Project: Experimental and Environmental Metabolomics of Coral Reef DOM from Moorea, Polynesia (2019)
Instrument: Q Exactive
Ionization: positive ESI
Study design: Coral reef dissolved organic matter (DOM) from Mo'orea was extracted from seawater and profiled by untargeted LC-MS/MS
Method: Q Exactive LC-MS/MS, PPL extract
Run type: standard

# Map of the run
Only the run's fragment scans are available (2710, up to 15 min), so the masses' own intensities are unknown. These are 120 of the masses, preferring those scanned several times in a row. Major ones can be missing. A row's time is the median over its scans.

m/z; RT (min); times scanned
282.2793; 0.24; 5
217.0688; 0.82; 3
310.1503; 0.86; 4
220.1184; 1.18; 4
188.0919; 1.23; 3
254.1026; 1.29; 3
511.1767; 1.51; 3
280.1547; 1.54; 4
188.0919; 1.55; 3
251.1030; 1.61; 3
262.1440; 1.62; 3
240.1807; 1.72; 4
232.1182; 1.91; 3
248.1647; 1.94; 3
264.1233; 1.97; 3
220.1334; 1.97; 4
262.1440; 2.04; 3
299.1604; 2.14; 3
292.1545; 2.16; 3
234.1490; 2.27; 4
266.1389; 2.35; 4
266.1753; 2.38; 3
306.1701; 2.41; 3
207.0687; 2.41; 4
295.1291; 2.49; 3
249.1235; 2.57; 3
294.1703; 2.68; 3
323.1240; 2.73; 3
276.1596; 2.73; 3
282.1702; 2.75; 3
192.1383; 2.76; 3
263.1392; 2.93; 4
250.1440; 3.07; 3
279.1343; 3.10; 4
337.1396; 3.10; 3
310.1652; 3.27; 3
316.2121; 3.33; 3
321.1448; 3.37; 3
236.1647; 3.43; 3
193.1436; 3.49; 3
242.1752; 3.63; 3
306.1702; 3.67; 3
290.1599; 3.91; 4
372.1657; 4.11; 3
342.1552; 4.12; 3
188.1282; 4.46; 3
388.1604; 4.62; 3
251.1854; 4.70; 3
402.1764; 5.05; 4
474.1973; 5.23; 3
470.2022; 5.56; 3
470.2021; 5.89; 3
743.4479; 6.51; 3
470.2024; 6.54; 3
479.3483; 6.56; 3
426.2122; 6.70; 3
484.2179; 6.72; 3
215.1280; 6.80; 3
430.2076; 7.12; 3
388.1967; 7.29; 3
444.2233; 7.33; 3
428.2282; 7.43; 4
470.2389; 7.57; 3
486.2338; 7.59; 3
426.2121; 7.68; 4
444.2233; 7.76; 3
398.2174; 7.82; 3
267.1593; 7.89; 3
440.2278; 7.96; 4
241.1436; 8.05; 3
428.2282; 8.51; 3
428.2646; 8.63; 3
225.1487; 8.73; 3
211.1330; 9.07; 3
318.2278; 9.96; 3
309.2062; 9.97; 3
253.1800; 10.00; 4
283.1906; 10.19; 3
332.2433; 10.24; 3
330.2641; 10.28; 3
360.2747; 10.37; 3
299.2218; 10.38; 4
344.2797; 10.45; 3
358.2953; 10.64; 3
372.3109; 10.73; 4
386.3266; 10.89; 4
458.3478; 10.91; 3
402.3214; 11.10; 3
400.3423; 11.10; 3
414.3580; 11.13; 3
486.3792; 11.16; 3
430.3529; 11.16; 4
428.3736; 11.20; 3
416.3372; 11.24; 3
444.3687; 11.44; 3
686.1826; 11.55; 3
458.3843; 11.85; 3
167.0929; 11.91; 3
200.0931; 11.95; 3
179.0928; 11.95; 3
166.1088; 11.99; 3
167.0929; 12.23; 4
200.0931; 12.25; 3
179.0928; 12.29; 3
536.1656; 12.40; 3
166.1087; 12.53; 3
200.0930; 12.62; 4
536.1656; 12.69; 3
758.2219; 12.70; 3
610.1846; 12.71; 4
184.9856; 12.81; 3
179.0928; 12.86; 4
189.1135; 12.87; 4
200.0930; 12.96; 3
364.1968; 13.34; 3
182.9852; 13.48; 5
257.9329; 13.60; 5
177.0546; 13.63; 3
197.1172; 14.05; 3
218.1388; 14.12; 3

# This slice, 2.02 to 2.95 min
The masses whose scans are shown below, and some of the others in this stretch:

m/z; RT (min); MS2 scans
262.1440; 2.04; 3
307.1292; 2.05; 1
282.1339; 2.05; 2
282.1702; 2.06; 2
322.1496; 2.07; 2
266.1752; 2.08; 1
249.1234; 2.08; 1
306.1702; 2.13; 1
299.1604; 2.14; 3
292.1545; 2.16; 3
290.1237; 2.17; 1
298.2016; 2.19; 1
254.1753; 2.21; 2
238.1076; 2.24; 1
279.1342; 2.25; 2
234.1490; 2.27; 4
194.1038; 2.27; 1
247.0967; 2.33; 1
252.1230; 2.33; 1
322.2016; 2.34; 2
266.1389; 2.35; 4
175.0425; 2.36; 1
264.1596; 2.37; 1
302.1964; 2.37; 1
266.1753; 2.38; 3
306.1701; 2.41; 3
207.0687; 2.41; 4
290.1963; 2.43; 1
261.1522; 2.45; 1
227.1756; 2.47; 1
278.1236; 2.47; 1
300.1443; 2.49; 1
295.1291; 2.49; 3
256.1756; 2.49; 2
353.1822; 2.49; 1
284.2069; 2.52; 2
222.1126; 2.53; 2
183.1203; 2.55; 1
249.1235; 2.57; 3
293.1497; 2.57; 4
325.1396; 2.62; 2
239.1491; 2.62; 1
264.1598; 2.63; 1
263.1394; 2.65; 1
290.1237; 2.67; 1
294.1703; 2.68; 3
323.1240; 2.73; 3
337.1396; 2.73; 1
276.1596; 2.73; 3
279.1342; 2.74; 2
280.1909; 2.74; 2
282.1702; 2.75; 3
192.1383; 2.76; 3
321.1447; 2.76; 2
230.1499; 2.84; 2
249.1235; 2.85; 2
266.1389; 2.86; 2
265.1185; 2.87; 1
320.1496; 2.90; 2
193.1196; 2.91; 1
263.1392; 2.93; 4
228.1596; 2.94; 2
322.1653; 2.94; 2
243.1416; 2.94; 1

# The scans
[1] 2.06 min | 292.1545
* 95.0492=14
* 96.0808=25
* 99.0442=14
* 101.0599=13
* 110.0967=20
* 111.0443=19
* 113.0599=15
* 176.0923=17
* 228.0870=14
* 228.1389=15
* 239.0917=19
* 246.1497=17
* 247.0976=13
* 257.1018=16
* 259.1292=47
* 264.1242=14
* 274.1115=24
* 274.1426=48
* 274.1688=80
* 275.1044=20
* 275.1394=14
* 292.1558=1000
Ion formula probably C16H22NO4+.
Assigned peaks: 95.0492 = C6H7O+; 96.0808 = C6H10N+; 99.0442 = C5H7O2+; 101.0599 = C5H9O2+; 110.0967 = C7H12N+; 111.0443 = C6H7O2+; 113.0599 = C6H9O2+; 176.0923 = C7H14NO4+; 228.1389 = C15H18NO+; 246.1497 = C15H20NO2+; 247.0976 = C14H15O4+; 264.1242 = C14H18NO4+; 292.1558 = C16H22NO4+ precursor
Possible structures for C16H21NO4 [M+H]+ (probability): 4-cyano-4-(3,4-dimethoxyphenyl)-5-methylhexanoic acid, COc1ccc(C(C#N)(CCC(=O)O)C(C)C)cc1OC (13%); something else (87%)

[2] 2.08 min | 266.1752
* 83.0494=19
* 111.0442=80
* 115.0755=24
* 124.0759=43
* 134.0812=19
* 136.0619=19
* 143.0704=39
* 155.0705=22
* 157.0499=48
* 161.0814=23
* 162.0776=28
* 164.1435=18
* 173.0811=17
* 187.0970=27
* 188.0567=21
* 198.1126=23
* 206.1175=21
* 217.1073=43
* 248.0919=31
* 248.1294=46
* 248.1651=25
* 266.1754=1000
Ion formula probably C15H24NO3+.
Assigned peaks: 83.0494 = C5H7O+; 111.0442 = C6H7O2+; 115.0755 = C6H11O2+; 124.0759 = C7H10NO+; 134.0812 = C5H12NO3+; 143.0704 = C7H11O3+; 155.0705 = C8H11O3+; 164.1435 = C11H18N+; 198.1126 = C10H16NO3+; 206.1175 = C12H16NO2+; 248.1651 = C15H22NO2+; 266.1754 = C15H24NO3+ precursor

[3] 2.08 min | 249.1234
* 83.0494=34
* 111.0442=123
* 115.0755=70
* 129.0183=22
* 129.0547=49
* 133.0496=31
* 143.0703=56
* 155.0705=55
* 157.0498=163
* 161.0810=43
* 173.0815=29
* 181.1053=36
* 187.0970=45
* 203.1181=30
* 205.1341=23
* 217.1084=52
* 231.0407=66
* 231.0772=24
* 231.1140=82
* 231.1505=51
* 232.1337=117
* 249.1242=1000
Ion formula probably C13H17N2O3+.

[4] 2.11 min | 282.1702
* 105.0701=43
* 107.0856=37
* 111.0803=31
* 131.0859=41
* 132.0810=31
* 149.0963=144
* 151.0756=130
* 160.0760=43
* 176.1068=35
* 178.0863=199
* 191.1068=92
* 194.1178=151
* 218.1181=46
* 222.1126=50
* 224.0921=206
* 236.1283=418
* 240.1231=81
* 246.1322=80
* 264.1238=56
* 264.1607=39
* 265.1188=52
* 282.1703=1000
The ion is C15H24NO4+.
Assigned peaks: 105.0701 = C8H9+; 107.0856 = C8H11+; 111.0803 = C7H11O+; 131.0859 = C10H11+; 132.0810 = C9H10N+; 149.0963 = C10H13O+; 151.0756 = C9H11O2+; 176.1068 = C11H14NO+; 178.0863 = C10H12NO2+; 191.1068 = C12H15O2+; 194.1178 = C11H16NO2+; 218.1181 = C13H16NO2+; 222.1126 = C12H16NO3+; 224.0921 = C11H14NO4+; 236.1283 = C13H18NO3+; 240.1231 = C12H18NO4+; 264.1607 = C15H22NO3+; 282.1703 = C15H24NO4+ precursor

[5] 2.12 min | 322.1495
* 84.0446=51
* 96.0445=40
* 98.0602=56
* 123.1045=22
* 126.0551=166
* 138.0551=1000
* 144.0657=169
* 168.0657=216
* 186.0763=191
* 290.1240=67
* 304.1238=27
C13H24NO8+; most likely C13H23NO8 as [M+H]+. No structure assigned.
Assigned peaks: 84.0446 = C4H6NO+; 98.0602 = C5H8NO+; 126.0551 = C6H8NO2+; 138.0551 = C7H8NO2+; 144.0657 = C6H10NO3+; 168.0657 = C8H10NO3+; 186.0763 = C8H12NO4+; 290.1240 = C12H20NO7+

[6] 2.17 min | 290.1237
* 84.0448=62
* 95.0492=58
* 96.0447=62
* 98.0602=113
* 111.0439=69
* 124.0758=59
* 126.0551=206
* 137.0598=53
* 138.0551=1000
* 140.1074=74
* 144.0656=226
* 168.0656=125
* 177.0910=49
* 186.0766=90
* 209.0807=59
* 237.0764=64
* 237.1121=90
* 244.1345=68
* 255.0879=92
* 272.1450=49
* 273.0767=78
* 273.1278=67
The ion is C12H20NO7+.
Assigned peaks: 84.0448 = C4H6NO+; 95.0492 = C6H7O+; 96.0447 = C5H6NO+; 98.0602 = C5H8NO+; 111.0439 = C6H7O2+; 124.0758 = C7H10NO+; 126.0551 = C6H8NO2+; 137.0598 = C8H9O2+; 138.0551 = C7H8NO2+; 140.1074 = C8H14NO+; 144.0656 = C6H10NO3+; 168.0656 = C8H10NO3+; 177.0910 = C11H13O2+; 186.0766 = C8H12NO4+; 209.0807 = C11H13O4+; 237.0764 = C12H13O5+

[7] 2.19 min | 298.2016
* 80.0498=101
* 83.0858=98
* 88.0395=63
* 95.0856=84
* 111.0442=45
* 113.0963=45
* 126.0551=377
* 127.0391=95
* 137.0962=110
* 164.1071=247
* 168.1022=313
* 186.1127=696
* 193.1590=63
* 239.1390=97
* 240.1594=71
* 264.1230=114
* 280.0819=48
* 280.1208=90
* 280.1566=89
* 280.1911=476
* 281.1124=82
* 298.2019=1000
The ion is C16H28NO4+.
Assigned peaks: 80.0498 = C5H6N+; 83.0858 = C6H11+; 88.0395 = C3H6NO2+; 95.0856 = C7H11+; 111.0442 = C6H7O2+; 113.0963 = C7H13O+; 126.0551 = C6H8NO2+; 127.0391 = C6H7O3+; 137.0962 = C9H13O+; 164.1071 = C10H14NO+; 168.1022 = C9H14NO2+; 186.1127 = C9H16NO3+; 193.1590 = C13H21O+; 240.1594 = C13H22NO3+; 280.1911 = C16H26NO3+; 298.2019 = C16H28NO4+ precursor

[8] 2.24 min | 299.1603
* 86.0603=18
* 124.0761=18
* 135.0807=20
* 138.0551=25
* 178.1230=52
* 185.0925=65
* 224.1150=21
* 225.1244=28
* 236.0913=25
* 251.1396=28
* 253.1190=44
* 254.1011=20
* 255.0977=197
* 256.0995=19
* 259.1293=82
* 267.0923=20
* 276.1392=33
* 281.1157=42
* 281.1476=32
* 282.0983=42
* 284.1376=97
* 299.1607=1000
C14H23N2O5+; most likely C14H22N2O5 as [M+H]+. No structure assigned.
Assigned peaks: 86.0603 = C4H8NO+; 124.0761 = C7H10NO+; 135.0807 = C9H11O+; 138.0551 = C7H8NO2+; 178.1230 = C11H16NO+; 185.0925 = C8H13N2O3+; 224.1150 = C11H16N2O3+•; 225.1244 = C11H17N2O3+; 236.0913 = C12H14NO4+; 251.1396 = C13H19N2O3+; 253.1190 = C12H17N2O4+; 255.0977 = C11H15N2O5+; 259.1293 = C11H19N2O5+; 284.1376 = C13H20N2O5+•; 299.1607 = C14H23N2O5+ precursor

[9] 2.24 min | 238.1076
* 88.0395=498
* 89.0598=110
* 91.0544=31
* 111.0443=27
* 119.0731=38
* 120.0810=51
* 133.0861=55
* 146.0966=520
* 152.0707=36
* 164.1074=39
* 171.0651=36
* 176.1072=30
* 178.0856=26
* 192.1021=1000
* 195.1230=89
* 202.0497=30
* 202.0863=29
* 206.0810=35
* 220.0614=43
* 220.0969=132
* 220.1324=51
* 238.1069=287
[M+H]+ of C12H15NO4; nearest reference C(c1ccccc1)C(NC(C)C(=O)O)C(=O)O, or a close isomer.
Assigned peaks: 120.0810 = C8H10N+; 146.0966 = C10H12N+; 164.1074 = C10H14NO+; 192.1021 = C11H14NO2+; 238.1069 = C12H16NO4+ precursor

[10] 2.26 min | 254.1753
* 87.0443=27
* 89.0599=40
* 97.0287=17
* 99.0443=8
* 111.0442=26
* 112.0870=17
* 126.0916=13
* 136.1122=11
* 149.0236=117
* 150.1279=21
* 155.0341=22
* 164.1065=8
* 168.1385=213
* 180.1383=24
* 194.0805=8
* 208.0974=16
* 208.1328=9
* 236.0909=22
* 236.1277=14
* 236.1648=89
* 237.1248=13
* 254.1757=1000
Ion formula probably C14H24NO3+.
Assigned peaks: 87.0443 = C4H7O2+; 97.0287 = C5H5O2+; 111.0442 = C6H7O2+; 126.0916 = C7H12NO+; 136.1122 = C9H14N+; 150.1279 = C10H16N+; 168.1385 = C10H18NO+; 180.1383 = C11H18NO+; 208.1328 = C12H18NO2+; 236.1648 = C14H22NO2+; 254.1757 = C14H24NO3+ precursor

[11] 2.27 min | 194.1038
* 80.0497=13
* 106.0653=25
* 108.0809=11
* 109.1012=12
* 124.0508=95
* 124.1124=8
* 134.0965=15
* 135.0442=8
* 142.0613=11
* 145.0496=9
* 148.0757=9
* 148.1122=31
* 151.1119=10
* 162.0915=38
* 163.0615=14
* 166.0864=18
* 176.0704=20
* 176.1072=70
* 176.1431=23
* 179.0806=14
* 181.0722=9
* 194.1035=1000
Ion formula probably C8H12N5O+.

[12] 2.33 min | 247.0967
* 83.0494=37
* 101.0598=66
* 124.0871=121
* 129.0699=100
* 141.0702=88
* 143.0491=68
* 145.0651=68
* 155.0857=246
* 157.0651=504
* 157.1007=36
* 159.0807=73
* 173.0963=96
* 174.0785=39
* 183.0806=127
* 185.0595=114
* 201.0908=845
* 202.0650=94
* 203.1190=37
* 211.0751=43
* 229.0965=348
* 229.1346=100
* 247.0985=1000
Losses from the precursor: CH2O2 to 201.0908, CH2O2 + H2O to 183.0806, C2H2O3 to 173.0963. By mass alone: 155.0857 C12H11+, 141.0702 C11H9+, 129.0699 C10H9+, 124.0871 C6H10N3+, 101.0598 C5H9O2+.

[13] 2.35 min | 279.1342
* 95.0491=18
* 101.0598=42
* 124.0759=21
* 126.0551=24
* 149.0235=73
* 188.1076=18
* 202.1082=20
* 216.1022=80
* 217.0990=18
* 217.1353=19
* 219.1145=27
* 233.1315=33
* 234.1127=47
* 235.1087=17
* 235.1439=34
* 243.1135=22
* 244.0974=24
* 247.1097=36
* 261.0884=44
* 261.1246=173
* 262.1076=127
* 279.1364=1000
Losses from the precursor: NH3 to 262.1076, H2O to 261.1246, CO2 to 235.1439, CH3NO to 234.1127. Formula candidates: C14H19N2O4+ 0.95. Top candidate: [M+H]+ of C14H18N2O4. If C14H19N2O4+: fragment formulas: 262.1076 C14H16NO4+, 261.1246 C14H17N2O3+, 244.0974 C14H14NO3+, 243.1135 C14H15N2O2+, 235.1439 C13H19N2O2+, 235.1087 C12H15N2O3+, 234.1127 C13H16NO3+, 216.1022 C13H14NO2+, 202.1082 C9H16NO4+, 188.1076 C12H14NO+, 149.0235 C8H5O3+, 126.0551 C6H8NO2+, 124.0759 C7H10NO+, 101.0598 C5H9O2+, 95.0491 C6H7O+.

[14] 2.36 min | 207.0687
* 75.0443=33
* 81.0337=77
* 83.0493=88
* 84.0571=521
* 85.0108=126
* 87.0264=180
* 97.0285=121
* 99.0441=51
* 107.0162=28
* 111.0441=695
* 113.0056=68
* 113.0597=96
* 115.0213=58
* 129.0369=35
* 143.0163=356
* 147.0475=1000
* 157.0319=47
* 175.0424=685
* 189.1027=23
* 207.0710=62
C8H15O4S+; most likely C8H14O4S as [M+H]+. No structure assigned.
Assigned peaks: 81.0337 = C5H5O+; 83.0493 = C5H7O+; 85.0108 = C4H5S+; 87.0264 = C4H7S+; 97.0285 = C5H5O2+; 99.0441 = C5H7O2+; 111.0441 = C6H7O2+; 113.0056 = C5H5OS+; 113.0597 = C6H9O2+; 115.0213 = C5H7OS+; 143.0163 = C6H7O2S+; 147.0475 = C6H11O2S+; 157.0319 = C7H9O2S+; 175.0424 = C7H11O3S+; 207.0710 = C8H15O4S+ precursor

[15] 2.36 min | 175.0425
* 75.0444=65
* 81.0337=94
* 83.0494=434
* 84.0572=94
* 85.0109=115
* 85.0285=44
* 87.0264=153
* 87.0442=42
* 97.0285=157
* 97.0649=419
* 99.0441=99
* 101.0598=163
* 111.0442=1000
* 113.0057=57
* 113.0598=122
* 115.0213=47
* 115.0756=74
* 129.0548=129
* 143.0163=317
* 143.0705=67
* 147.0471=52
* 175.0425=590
Ion formula probably C7H11O3S+.
Assigned peaks: 75.0444 = C3H7O2+; 81.0337 = C5H5O+; 83.0494 = C5H7O+; 85.0109 = C4H5S+; 85.0285 = C4H5O2+; 87.0264 = C4H7S+; 87.0442 = C4H7O2+; 97.0285 = C5H5O2+; 97.0649 = C6H9O+; 99.0441 = C5H7O2+; 101.0598 = C5H9O2+; 111.0442 = C6H7O2+; 113.0057 = C5H5OS+; 113.0598 = C6H9O2+; 115.0213 = C5H7OS+; 115.0756 = C6H11O2+; 129.0548 = C6H9O3+; 143.0163 = C6H7O2S+; 143.0705 = C7H11O3+; 147.0471 = C6H11O2S+; 175.0425 = C7H11O3S+ precursor

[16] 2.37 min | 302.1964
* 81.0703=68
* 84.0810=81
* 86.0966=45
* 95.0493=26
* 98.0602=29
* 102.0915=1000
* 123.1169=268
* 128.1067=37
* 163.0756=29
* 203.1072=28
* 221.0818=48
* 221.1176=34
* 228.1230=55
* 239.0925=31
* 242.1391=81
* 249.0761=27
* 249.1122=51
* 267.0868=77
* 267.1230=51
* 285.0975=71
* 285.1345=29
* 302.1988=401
[M+H]+ of C15H27NO5; a weak lead is CC1(C)CC(OC(=O)CCC(=O)O)CC(C)(C)N1CCO or something close to it.
Assigned peaks: 81.0703 = C6H9+; 84.0810 = C5H10N+; 86.0966 = C5H12N+; 102.0915 = C5H12NO+; 123.1169 = C9H15+; 228.1230 = C11H18NO4+; 242.1391 = C12H20NO4+; 302.1988 = C15H28NO5+ precursor
Possible structures for C15H27NO5 [M+H]+ (probability): CC1(C)CC(OC(=O)CCC(=O)O)CC(C)(C)N1CCO (35%); CC1(C)CC(O)CC(C)(C)N1CCOC(=O)CCC(=O)O (5%); CCON1C(C)(C)CC(OC(=O)CCC(=O)O)CC1(C)C (4%); CC(O)N1C(C)(C)CC(OC(=O)CCC(=O)O)CC1(C)C (3%); something else (53%)

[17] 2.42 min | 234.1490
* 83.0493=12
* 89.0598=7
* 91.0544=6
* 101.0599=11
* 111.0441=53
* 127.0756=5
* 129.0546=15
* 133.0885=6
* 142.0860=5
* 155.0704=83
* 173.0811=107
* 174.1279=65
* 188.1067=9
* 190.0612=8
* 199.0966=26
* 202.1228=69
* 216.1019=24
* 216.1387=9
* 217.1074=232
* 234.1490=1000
The ion is C14H20NO2+. A better scan would help confirm this.

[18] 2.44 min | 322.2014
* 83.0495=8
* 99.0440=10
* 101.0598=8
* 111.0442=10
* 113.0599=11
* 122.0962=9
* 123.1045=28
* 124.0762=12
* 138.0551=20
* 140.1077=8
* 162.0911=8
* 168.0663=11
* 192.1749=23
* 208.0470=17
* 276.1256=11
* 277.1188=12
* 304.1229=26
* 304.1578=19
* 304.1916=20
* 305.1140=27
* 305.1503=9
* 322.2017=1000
Ion formula probably C18H28NO4+.
Assigned peaks: 83.0495 = C5H7O+; 99.0440 = C5H7O2+; 101.0598 = C5H9O2+; 111.0442 = C6H7O2+; 113.0599 = C6H9O2+; 122.0962 = C8H12N+; 124.0762 = C7H10NO+; 138.0551 = C7H8NO2+; 140.1077 = C8H14NO+; 162.0911 = C10H12NO+; 168.0663 = C8H10NO3+; 192.1749 = C13H22N+; 304.1916 = C18H26NO3+; 322.2017 = C18H28NO4+ precursor

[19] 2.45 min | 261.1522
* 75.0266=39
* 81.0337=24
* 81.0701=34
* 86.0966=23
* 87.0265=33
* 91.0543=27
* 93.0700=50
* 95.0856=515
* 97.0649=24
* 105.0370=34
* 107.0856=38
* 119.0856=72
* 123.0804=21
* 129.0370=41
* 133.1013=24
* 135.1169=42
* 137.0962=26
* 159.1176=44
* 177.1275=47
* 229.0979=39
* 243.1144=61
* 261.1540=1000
Formula candidates: C13H25O3S+ 0.58. If C13H25O3S+: assigned product ions: 177.1275 C12H17O+, 159.1176 C12H15+, 137.0962 C9H13O+, 135.1169 C10H15+, 133.1013 C10H13+, 129.0370 C6H9OS+, 123.0804 C8H11O+, 119.0856 C9H11+, 107.0856 C8H11+, 105.0370 C4H9OS+, 97.0649 C6H9O+, 95.0856 C7H11+, 93.0700 C7H9+, 91.0543 C7H7+, 87.0265 C4H7S+, 81.0701 C6H9+, 81.0337 C5H5O+, 75.0266 C3H7S+.

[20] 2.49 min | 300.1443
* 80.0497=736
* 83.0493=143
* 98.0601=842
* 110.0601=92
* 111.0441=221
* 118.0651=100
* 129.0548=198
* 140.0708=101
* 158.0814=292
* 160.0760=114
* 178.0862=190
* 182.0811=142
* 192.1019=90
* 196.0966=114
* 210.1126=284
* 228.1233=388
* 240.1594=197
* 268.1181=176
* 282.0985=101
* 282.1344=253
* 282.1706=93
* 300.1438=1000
The ion is C14H22NO6+.
Assigned peaks: 80.0497 = C5H6N+; 83.0493 = C5H7O+; 98.0601 = C5H8NO+; 110.0601 = C6H8NO+; 111.0441 = C6H7O2+; 118.0651 = C8H8N+; 129.0548 = C6H9O3+; 140.0708 = C7H10NO2+; 158.0814 = C7H12NO3+; 160.0760 = C10H10NO+; 178.0862 = C10H12NO2+; 182.0811 = C9H12NO3+; 192.1019 = C11H14NO2+; 196.0966 = C10H14NO3+; 210.1126 = C11H16NO3+; 228.1233 = C11H18NO4+; 268.1181 = C13H18NO5+; 282.1344 = C14H20NO5+; 300.1438 = C14H22NO6+ precursor

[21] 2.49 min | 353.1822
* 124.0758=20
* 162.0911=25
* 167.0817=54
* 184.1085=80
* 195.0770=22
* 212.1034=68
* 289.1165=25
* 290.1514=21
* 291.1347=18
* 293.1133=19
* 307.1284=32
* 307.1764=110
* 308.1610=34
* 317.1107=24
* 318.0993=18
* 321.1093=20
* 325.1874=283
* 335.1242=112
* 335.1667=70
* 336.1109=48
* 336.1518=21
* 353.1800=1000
Losses from the precursor: CO to 325.1874, CH3NO to 308.1610, CH2O2 to 307.1764. By mass alone: 167.0817 C8H11N2O2+, 162.0911 C10H12NO+, 124.0758 C7H10NO+.

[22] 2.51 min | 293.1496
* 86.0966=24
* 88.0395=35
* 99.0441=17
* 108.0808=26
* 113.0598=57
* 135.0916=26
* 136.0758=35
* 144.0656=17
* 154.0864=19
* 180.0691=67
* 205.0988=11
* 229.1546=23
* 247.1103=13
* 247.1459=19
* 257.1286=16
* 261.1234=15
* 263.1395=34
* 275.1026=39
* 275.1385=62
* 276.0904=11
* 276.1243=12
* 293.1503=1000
Ion formula probably C15H21N2O4+.
Assigned peaks: 86.0966 = C5H12N+; 88.0395 = C3H6NO2+; 99.0441 = C5H7O2+; 108.0808 = C7H10N+; 113.0598 = C6H9O2+; 135.0916 = C8H11N2+; 136.0758 = C8H10NO+; 144.0656 = C6H10NO3+; 154.0864 = C8H12NO2+; 180.0691 = C12H8N2+•; 257.1286 = C15H17N2O2+; 261.1234 = C14H17N2O3+; 263.1395 = C14H19N2O3+; 275.1385 = C15H19N2O3+; 276.1243 = C15H18NO4+; 293.1503 = C15H21N2O4+ precursor

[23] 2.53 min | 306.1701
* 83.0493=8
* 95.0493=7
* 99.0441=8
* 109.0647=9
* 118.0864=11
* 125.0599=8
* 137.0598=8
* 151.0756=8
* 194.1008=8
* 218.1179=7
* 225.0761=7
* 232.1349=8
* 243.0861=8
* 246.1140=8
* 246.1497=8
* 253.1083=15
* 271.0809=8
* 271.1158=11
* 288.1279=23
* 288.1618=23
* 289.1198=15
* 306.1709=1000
The ion is C17H24NO4+. A better scan would help confirm this.

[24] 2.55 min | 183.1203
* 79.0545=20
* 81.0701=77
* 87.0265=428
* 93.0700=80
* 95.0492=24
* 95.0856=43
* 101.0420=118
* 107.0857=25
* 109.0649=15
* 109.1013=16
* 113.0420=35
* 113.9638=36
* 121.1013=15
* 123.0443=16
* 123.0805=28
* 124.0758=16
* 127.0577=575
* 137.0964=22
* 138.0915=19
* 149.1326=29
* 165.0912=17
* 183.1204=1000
Ion formula probably C11H19S+.
Assigned peaks: 81.0701 = C6H9+; 87.0265 = C4H7S+; 93.0700 = C7H9+; 95.0856 = C7H11+; 101.0420 = C5H9S+; 107.0857 = C8H11+; 113.0420 = C6H9S+; 127.0577 = C7H11S+; 149.1326 = C11H17+; 183.1204 = C11H19S+ precursor

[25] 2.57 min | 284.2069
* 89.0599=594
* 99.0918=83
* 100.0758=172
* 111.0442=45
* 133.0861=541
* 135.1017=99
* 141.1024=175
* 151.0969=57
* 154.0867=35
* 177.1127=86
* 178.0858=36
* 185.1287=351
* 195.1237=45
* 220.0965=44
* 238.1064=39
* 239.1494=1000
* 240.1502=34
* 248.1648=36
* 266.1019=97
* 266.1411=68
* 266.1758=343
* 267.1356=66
C12H30NO6+; most likely C12H26O6 as [M+NH4]+. No structure assigned. A better scan would help confirm this.
Assigned peaks: 89.0599 = C4H9O2+; 111.0442 = C6H7O2+; 133.0861 = C6H13O3+; 135.1017 = C6H15O3+; 151.0969 = C6H15O4+; 195.1237 = C8H19O5+; 239.1494 = C10H23O6+
Possible structures for C12H26O6 [M+NH4]+ (probability): 3,6,9,12,15-Pentaoxaheptadecan-1-ol, CCOCCOCCOCCOCCOCCO (49%); something else (51%)

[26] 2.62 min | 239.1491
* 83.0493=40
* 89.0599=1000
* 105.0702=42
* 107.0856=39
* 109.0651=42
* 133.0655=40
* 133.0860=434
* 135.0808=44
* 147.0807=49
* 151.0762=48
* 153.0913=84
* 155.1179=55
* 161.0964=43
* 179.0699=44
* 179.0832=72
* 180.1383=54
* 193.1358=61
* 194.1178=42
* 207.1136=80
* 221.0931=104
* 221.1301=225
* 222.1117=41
By mass alone: 155.1179 C8H15N2O+, 133.0860 C6H13O3+, 89.0599 C4H9O2+. Formula candidates: C10H23O6+ 0.44.

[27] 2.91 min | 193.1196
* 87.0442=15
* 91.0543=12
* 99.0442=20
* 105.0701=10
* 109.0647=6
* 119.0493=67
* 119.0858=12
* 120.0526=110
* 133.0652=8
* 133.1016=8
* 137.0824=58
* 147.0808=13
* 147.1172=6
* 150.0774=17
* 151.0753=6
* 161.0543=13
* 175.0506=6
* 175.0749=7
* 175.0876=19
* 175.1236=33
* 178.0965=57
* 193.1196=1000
Ion formula probably C8H13N6+.

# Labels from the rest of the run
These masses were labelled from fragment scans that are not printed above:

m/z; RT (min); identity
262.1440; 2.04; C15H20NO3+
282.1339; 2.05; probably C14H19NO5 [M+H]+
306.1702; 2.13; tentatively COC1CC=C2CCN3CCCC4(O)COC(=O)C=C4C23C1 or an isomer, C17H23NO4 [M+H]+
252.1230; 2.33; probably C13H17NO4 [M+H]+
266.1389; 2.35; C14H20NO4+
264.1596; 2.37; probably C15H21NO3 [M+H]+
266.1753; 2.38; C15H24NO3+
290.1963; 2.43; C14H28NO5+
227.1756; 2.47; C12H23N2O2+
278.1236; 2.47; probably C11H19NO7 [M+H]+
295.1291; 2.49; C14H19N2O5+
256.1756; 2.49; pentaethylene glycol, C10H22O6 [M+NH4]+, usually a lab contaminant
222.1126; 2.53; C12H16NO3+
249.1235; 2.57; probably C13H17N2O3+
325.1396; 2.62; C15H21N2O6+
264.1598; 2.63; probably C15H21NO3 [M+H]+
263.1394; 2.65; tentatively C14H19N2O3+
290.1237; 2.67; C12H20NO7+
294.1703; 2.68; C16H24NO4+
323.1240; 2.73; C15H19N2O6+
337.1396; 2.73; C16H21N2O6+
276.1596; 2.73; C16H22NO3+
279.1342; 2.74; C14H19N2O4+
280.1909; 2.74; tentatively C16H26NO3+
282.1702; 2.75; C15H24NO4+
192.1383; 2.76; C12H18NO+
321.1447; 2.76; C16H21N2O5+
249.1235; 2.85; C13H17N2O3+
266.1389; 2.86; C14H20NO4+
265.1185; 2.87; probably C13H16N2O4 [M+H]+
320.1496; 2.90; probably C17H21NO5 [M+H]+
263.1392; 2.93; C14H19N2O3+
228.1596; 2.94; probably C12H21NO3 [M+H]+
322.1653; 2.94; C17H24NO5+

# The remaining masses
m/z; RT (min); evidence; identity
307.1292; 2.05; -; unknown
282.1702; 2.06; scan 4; C15H24NO4+
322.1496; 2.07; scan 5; probably C13H23NO8 [M+H]+
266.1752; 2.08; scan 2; tentatively C15H24NO3+
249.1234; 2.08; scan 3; tentatively C13H17N2O3+
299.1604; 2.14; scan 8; probably C14H22N2O5 [M+H]+
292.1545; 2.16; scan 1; tentatively C16H22NO4+
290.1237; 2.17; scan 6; C12H20NO7+
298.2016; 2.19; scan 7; C16H28NO4+
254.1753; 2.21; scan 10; tentatively C14H24NO3+
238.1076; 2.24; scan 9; tentatively CC(NC(Cc1ccccc1)C(=O)O)C(=O)O or an isomer, C12H15NO4 [M+H]+
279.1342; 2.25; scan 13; unknown
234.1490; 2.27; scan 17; probably C14H20NO2+
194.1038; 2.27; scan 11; tentatively C8H12N5O+
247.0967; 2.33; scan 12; unknown
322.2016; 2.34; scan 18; tentatively C18H28NO4+
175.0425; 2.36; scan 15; tentatively C7H11O3S+
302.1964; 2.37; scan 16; tentatively CC1(C)CC(OC(=O)CCC(=O)O)CC(C)(C)N1CCO or an isomer, C15H27NO5 [M+H]+, usually a lab contaminant
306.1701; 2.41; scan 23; probably C17H24NO4+
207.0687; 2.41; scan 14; probably C8H14O4S [M+H]+
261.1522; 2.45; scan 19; unknown
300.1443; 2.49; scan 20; C14H22NO6+
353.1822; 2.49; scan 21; unknown
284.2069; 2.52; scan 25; probably C12H26O6 [M+NH4]+
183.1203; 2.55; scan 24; tentatively C11H19S+
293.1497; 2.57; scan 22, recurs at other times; tentatively C15H21N2O4+ (perhaps background, or a peak's tail)
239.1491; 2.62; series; probably an ethoxylated polymer, one of a series 44.026 Da apart in neutral mass
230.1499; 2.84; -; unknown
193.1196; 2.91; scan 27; tentatively C8H13N6+
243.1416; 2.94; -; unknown